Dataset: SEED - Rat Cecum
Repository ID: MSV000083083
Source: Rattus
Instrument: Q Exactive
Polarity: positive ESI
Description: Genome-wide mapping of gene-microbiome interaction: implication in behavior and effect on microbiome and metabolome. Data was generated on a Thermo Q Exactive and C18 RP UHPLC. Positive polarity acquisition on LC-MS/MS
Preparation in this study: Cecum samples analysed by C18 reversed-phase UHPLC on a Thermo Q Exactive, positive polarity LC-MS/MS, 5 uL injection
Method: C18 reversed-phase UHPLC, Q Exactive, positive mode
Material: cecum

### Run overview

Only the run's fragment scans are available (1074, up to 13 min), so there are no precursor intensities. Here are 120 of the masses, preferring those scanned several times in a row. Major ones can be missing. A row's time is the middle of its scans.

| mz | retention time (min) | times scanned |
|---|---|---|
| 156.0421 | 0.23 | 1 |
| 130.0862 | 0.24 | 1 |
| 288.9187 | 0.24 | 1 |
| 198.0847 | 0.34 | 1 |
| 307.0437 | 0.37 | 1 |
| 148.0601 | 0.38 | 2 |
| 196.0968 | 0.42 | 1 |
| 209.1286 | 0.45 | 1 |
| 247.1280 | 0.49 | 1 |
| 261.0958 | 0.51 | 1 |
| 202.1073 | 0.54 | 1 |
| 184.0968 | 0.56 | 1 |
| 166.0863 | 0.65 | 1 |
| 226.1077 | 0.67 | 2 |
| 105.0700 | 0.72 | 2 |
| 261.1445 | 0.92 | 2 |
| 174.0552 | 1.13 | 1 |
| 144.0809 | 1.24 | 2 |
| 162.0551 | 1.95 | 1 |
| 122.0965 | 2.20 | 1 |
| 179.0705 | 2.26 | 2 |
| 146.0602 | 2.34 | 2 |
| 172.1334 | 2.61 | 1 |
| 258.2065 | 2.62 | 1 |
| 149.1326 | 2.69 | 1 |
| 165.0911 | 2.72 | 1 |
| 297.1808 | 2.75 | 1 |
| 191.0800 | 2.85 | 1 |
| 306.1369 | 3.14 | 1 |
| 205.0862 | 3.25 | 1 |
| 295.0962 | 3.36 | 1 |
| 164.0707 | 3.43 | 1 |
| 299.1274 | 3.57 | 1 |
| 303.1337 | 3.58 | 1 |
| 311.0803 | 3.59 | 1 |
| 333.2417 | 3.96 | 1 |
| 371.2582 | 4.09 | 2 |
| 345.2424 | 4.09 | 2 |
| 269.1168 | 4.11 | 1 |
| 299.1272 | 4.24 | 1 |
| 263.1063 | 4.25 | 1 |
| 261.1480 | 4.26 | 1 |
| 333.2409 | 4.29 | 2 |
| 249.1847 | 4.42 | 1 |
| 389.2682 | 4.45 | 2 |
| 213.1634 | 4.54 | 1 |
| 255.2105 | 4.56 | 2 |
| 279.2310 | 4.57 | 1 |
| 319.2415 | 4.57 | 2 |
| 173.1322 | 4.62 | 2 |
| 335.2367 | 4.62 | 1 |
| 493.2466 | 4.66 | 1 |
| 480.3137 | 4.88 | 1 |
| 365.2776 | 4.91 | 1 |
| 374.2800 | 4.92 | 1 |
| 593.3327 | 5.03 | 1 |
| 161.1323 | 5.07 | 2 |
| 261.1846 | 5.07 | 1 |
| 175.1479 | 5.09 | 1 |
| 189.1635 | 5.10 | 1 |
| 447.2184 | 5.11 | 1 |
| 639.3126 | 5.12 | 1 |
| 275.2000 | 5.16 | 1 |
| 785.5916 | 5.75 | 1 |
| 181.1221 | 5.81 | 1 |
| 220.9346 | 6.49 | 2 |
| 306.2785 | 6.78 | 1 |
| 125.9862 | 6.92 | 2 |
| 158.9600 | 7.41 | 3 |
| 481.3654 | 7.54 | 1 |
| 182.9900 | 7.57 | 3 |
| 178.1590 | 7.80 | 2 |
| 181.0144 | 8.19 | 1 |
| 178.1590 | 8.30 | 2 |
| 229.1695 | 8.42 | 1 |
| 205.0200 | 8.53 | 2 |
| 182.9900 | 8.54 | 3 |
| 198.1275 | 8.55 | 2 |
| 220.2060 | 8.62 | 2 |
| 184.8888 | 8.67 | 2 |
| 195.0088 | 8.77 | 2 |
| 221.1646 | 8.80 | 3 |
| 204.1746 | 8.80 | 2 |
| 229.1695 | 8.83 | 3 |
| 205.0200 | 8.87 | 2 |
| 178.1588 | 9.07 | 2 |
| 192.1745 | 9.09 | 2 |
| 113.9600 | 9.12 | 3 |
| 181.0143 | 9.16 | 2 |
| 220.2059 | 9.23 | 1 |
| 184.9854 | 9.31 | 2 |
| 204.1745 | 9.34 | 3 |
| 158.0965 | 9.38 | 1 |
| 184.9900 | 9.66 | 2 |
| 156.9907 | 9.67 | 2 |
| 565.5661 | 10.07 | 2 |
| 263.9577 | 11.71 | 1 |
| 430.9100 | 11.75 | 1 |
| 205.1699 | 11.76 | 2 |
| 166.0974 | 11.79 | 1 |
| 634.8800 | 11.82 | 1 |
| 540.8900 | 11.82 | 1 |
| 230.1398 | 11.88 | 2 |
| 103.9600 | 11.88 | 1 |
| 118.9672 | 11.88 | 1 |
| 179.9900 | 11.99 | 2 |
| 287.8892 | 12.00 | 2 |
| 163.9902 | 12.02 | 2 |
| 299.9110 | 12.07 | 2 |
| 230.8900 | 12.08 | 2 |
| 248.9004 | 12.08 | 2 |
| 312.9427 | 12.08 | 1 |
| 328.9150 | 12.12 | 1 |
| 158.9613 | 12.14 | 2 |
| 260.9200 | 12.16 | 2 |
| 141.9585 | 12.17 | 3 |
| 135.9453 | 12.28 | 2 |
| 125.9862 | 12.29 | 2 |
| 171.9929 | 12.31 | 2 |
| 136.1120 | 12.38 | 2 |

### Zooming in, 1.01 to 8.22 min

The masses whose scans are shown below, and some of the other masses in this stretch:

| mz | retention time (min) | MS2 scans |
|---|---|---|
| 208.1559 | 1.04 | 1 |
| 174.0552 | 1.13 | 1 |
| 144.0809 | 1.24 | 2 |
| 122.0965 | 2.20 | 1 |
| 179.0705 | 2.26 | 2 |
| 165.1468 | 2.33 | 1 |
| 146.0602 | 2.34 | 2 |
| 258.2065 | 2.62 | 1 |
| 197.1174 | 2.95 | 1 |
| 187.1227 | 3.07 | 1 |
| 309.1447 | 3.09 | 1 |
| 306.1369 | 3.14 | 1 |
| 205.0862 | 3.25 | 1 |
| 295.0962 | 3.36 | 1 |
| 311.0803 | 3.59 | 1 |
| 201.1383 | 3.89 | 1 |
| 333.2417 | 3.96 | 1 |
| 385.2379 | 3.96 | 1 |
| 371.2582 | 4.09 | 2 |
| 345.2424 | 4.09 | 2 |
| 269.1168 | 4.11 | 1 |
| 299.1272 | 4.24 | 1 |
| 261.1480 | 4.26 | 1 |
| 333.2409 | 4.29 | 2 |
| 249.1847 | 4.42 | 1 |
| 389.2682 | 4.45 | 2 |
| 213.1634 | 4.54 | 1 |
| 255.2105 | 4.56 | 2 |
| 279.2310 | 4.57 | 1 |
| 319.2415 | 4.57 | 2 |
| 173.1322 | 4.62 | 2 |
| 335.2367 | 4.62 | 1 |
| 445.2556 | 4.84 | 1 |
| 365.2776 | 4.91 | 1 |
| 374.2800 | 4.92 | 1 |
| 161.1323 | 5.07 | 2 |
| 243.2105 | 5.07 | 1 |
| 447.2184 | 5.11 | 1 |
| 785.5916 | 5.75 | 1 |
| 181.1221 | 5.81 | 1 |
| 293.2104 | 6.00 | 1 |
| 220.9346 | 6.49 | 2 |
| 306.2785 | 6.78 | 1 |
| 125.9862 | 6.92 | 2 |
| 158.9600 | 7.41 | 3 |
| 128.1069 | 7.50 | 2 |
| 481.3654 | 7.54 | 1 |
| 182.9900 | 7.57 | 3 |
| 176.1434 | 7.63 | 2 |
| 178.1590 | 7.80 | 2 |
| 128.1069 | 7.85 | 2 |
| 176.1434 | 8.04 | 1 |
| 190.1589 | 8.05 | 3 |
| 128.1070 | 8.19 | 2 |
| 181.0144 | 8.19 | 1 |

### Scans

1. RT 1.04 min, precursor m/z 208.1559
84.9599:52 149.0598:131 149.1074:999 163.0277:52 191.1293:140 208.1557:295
Likely formula C10H17N5 ([M+H]+, ion C10H18N5+).
Assigned peaks: 149.1074 = C9H13N2+ loss of CH5N3 | 191.1293 = C10H15N4+ loss of NH3 | 208.1557 = C10H18N5+ (precursor)
Candidates for C10H17N5 [M+H]+, with the chance of each: 0.16 2-[4-(pyridin-2-ylamino)butyl]guanidine, NC(N)=NCCCCNc1ccccn1 | 0.03 Cc1cc(N)nc(CCCN=C(N)N)c1 (in silico) | 0.81 other

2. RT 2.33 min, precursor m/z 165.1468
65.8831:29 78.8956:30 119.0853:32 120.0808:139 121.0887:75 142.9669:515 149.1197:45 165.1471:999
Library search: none. No formula scored well.

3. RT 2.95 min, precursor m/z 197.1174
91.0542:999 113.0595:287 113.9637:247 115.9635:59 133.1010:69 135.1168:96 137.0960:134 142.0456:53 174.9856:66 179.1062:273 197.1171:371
[M+H]+ of C11H16O3; best candidate, uncertain: Loliolide, CC1(C)CC(O)CC2(C)OC(=O)C=C12.
Assigned peaks: 91.0542 = C7H7+ | 113.0595 = C6H9O2+ loss of C5H8O | 133.1010 = C10H13+ loss of CH2O2 + H2O | 135.1168 = C10H15+ loss of CH2O3 | 137.0960 = C9H13O+ loss of C2H4O2 | 179.1062 = C11H15O2+ loss of H2O | 197.1171 = C11H17O3+ (precursor)
Candidates for C11H16O3 [M+H]+, with the chance of each: 0.56 Loliolide, CC1(C)CC(O)CC2(C)OC(=O)C=C12 | 0.06 9-ethyl-8-hydroxy-4-oxatricyclo[5.2.1.02,6]decan-3-one, CCC1C(O)C2CC1C1C(=O)OCC21 | 0.05 8-ethyl-8-hydroxy-4-oxatricyclo[5.2.1.02,6]decan-3-one, CCC1(O)CC2CC1C1COC(=O)C21 | 0.05 8-ethyl-9-hydroxy-4-oxatricyclo[5.2.1.02,6]decan-3-one, CCC1C(O)C2CC1C1COC(=O)C21 | 0.28 other

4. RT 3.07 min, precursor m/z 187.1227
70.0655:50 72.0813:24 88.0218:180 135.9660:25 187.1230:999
Best ion formula, uncertain: C12H15N2+. This scan alone may not settle the call.

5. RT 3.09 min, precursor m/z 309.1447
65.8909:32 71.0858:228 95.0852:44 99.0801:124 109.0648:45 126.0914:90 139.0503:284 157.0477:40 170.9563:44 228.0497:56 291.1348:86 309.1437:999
Likely formula C15H20N2O5 ([M+H]+, ion C15H21N2O5+). This scan alone may not settle the call.
Assigned peaks: 71.0858 = C5H11+ | 95.0852 = C7H11+ | 99.0801 = C6H11O+ | 109.0648 = C7H9O+ | 126.0914 = C7H12NO+ | 139.0503 = C6H7N2O2+ | 291.1348 = C15H19N2O4+ loss of H2O | 309.1437 = C15H21N2O5+ (precursor)

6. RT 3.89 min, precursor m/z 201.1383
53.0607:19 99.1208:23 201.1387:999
The ion is C13H17N2+. This scan alone may not settle the call.

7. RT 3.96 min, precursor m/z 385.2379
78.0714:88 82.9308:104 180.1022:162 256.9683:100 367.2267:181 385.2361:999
The ion is C24H33O4+. This scan alone may not settle the call.

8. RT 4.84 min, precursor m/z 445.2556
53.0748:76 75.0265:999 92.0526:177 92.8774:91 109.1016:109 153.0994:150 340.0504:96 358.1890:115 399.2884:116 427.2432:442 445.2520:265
Best ion formula, uncertain: C24H38NaO6+. This scan alone may not settle the call.

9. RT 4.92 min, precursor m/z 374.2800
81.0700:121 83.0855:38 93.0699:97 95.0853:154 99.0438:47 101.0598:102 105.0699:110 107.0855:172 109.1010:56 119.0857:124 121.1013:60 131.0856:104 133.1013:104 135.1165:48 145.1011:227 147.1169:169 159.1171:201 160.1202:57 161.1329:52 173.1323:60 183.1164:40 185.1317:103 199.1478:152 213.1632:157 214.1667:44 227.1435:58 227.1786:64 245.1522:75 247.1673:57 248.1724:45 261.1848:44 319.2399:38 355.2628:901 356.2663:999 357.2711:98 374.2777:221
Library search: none. No formula scored well. Low-mass fragments fit 173.1323 C13H17+, 161.1329 C12H17+, 159.1171 C12H15+, 147.1169 C11H15+, 145.1011 C11H13+, 133.1013 C10H13+, 131.0856 C10H11+, 121.1013 C9H13+, 119.0857 C9H11+, 109.1010 C8H13+, 107.0855 C8H11+, 105.0699 C8H9+, 101.0598 C5H9O2+, 95.0853 C7H11+, 93.0699 C7H9+, 81.0700 C6H9+.

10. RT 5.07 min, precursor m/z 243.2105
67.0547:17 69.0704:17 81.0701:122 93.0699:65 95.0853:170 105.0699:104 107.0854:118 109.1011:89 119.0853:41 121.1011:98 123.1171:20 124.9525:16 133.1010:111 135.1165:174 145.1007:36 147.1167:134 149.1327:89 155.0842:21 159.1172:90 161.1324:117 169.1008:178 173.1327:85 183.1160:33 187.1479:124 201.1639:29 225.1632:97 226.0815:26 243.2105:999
The ion is C18H27+.
Assigned peaks: 67.0547 = C5H7+ | 69.0704 = C5H9+ | 81.0701 = C6H9+ | 93.0699 = C7H9+ | 95.0853 = C7H11+ | 105.0699 = C8H9+ | 107.0854 = C8H11+ | 109.1011 = C8H13+ | 119.0853 = C9H11+ | 121.1011 = C9H13+ | 123.1171 = C9H15+ | 133.1010 = C10H13+ | 135.1165 = C10H15+ | 145.1007 = C11H13+ loss of C7H14 | 147.1167 = C11H15+ loss of C7H12 | 149.1327 = C11H17+ loss of C7H10 | 159.1172 = C12H15+ loss of C6H12 | 161.1324 = C12H17+ loss of C6H10 | 173.1327 = C13H17+ loss of C5H10 | 187.1479 = C14H19+ loss of C4H8 | 201.1639 = C15H21+ loss of C3H6 | 243.2105 = C18H27+ (precursor)

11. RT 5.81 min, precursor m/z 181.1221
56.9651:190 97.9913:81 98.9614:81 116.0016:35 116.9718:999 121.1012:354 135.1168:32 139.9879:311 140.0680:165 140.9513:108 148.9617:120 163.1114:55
The ion is C11H17O2+. Much of the strong signal is not assigned to this ion.

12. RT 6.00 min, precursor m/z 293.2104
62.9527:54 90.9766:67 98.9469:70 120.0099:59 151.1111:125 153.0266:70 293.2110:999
The ion is C18H29O3+. This scan alone may not settle the call.

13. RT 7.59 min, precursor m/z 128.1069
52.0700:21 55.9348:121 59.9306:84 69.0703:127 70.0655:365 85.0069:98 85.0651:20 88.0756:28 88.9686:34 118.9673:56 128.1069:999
The ion is C7H14NO+.
Assigned peaks: 69.0703 = C5H9+ loss of C2H5NO | 70.0655 = C4H8N+ loss of C3H6O | 85.0651 = C5H9O+ loss of C2H5N | 88.0756 = C4H10NO+ loss of C3H4 | 128.1069 = C7H14NO+ (precursor)

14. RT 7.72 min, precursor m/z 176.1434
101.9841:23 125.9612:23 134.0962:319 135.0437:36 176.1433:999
The ion is C12H18N+.
Assigned peaks: 134.0962 = C9H12N+ loss of C3H6 | 176.1433 = C12H18N+ (precursor)

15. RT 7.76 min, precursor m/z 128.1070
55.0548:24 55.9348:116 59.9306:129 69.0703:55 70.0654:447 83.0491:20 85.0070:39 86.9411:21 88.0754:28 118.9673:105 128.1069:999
The ion is C7H14NO+.
Assigned peaks: 55.0548 = C4H7+ loss of C3H7NO | 69.0703 = C5H9+ loss of C2H5NO | 70.0654 = C4H8N+ loss of C3H6O | 83.0491 = C5H7O+ loss of C2H7N | 88.0754 = C4H10NO+ loss of C3H4 | 128.1069 = C7H14NO+ (precursor)

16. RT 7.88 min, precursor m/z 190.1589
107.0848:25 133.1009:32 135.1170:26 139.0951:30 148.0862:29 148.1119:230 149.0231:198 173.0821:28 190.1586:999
The ion is C13H20N+.
Assigned peaks: 107.0848 = C8H11+ loss of C5H9N | 133.1009 = C10H13+ loss of C3H7N | 135.1170 = C10H15+ loss of C3H5N | 148.1119 = C10H14N+ loss of C3H6 | 190.1586 = C13H20N+ (precursor)

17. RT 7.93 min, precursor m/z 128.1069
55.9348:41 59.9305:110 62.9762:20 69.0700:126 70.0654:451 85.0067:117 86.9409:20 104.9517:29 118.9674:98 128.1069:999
The ion is C7H14NO+.
Assigned peaks: 69.0700 = C5H9+ loss of C2H5NO | 70.0654 = C4H8N+ loss of C3H6O | 128.1069 = C7H14NO+ (precursor)

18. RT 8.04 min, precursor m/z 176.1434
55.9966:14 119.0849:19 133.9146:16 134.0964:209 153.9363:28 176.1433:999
The ion is C12H18N+.
Assigned peaks: 119.0849 = C9H11+ loss of C3H7N | 134.0964 = C9H12N+ loss of C3H6 | 176.1433 = C12H18N+ (precursor)

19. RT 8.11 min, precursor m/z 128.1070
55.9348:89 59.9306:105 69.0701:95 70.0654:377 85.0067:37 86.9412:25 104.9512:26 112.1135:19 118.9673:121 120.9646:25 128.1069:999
The ion is C7H14NO+.
Assigned peaks: 69.0701 = C5H9+ loss of C2H5NO | 70.0654 = C4H8N+ loss of C3H6O | 128.1069 = C7H14NO+ (precursor)

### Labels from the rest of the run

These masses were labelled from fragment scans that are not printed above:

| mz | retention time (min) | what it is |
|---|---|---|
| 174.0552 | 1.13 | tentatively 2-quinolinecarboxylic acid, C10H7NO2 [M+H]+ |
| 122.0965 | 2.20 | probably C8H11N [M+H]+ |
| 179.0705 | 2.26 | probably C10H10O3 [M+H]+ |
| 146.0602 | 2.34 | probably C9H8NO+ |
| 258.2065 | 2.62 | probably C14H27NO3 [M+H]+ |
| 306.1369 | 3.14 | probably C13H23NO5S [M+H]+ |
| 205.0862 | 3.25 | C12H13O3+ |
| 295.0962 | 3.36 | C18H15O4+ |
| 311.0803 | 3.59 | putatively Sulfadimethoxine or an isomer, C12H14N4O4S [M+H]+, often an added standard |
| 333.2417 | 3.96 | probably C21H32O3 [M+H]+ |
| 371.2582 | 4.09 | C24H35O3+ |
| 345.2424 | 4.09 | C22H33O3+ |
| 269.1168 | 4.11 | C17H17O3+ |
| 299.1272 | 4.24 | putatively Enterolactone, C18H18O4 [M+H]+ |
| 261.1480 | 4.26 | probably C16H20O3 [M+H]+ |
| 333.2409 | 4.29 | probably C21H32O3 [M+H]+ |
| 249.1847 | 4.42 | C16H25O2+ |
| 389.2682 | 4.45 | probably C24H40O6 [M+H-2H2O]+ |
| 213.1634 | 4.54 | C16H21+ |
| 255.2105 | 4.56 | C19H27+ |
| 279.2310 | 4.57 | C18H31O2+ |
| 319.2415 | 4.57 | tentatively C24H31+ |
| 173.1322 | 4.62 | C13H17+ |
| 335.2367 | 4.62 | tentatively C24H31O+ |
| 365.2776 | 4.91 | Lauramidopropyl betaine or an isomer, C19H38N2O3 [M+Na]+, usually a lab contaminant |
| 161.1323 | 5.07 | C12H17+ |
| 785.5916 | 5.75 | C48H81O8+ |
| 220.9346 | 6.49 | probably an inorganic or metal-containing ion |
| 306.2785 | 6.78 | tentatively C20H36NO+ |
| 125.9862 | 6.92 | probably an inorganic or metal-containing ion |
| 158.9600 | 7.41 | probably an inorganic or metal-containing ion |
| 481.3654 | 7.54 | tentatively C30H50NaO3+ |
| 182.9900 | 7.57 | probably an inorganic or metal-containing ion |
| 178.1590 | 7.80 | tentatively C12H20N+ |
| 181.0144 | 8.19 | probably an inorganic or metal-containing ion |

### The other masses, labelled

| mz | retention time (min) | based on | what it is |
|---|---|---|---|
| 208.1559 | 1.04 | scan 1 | probably C10H17N5 [M+H]+ |
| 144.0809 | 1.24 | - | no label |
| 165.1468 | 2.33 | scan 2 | no label |
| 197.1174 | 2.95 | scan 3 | tentatively Loliolide, C11H16O3 [M+H]+ |
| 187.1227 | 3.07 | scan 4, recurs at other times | tentatively C12H15N2+ (perhaps background, or a peak's tail) |
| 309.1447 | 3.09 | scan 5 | probably C15H20N2O5 [M+H]+ |
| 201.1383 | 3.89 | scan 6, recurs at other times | probably C13H17N2+ (perhaps background, or a peak's tail) |
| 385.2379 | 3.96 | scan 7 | probably C24H33O4+ |
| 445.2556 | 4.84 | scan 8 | tentatively C24H38NaO6+ |
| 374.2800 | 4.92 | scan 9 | no label |
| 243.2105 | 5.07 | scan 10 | C18H27+ |
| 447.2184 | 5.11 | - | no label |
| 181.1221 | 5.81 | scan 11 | probably C11H17O2+ (the spectrum may be mixed) |
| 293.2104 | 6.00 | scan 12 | probably C18H29O3+ |
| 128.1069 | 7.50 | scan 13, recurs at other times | C7H14NO+ (perhaps background, or a peak's tail) |
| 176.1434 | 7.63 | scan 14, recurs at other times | C12H18N+ (perhaps background, or a peak's tail) |
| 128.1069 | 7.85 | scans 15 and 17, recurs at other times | C7H14NO+ (perhaps background, or a peak's tail) |
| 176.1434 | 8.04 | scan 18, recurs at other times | C12H18N+ (perhaps background, or a peak's tail) |
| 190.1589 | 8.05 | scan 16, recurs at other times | C13H20N+ (perhaps background, or a peak's tail) |
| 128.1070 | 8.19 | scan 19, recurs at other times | C7H14NO+ (perhaps background, or a peak's tail) |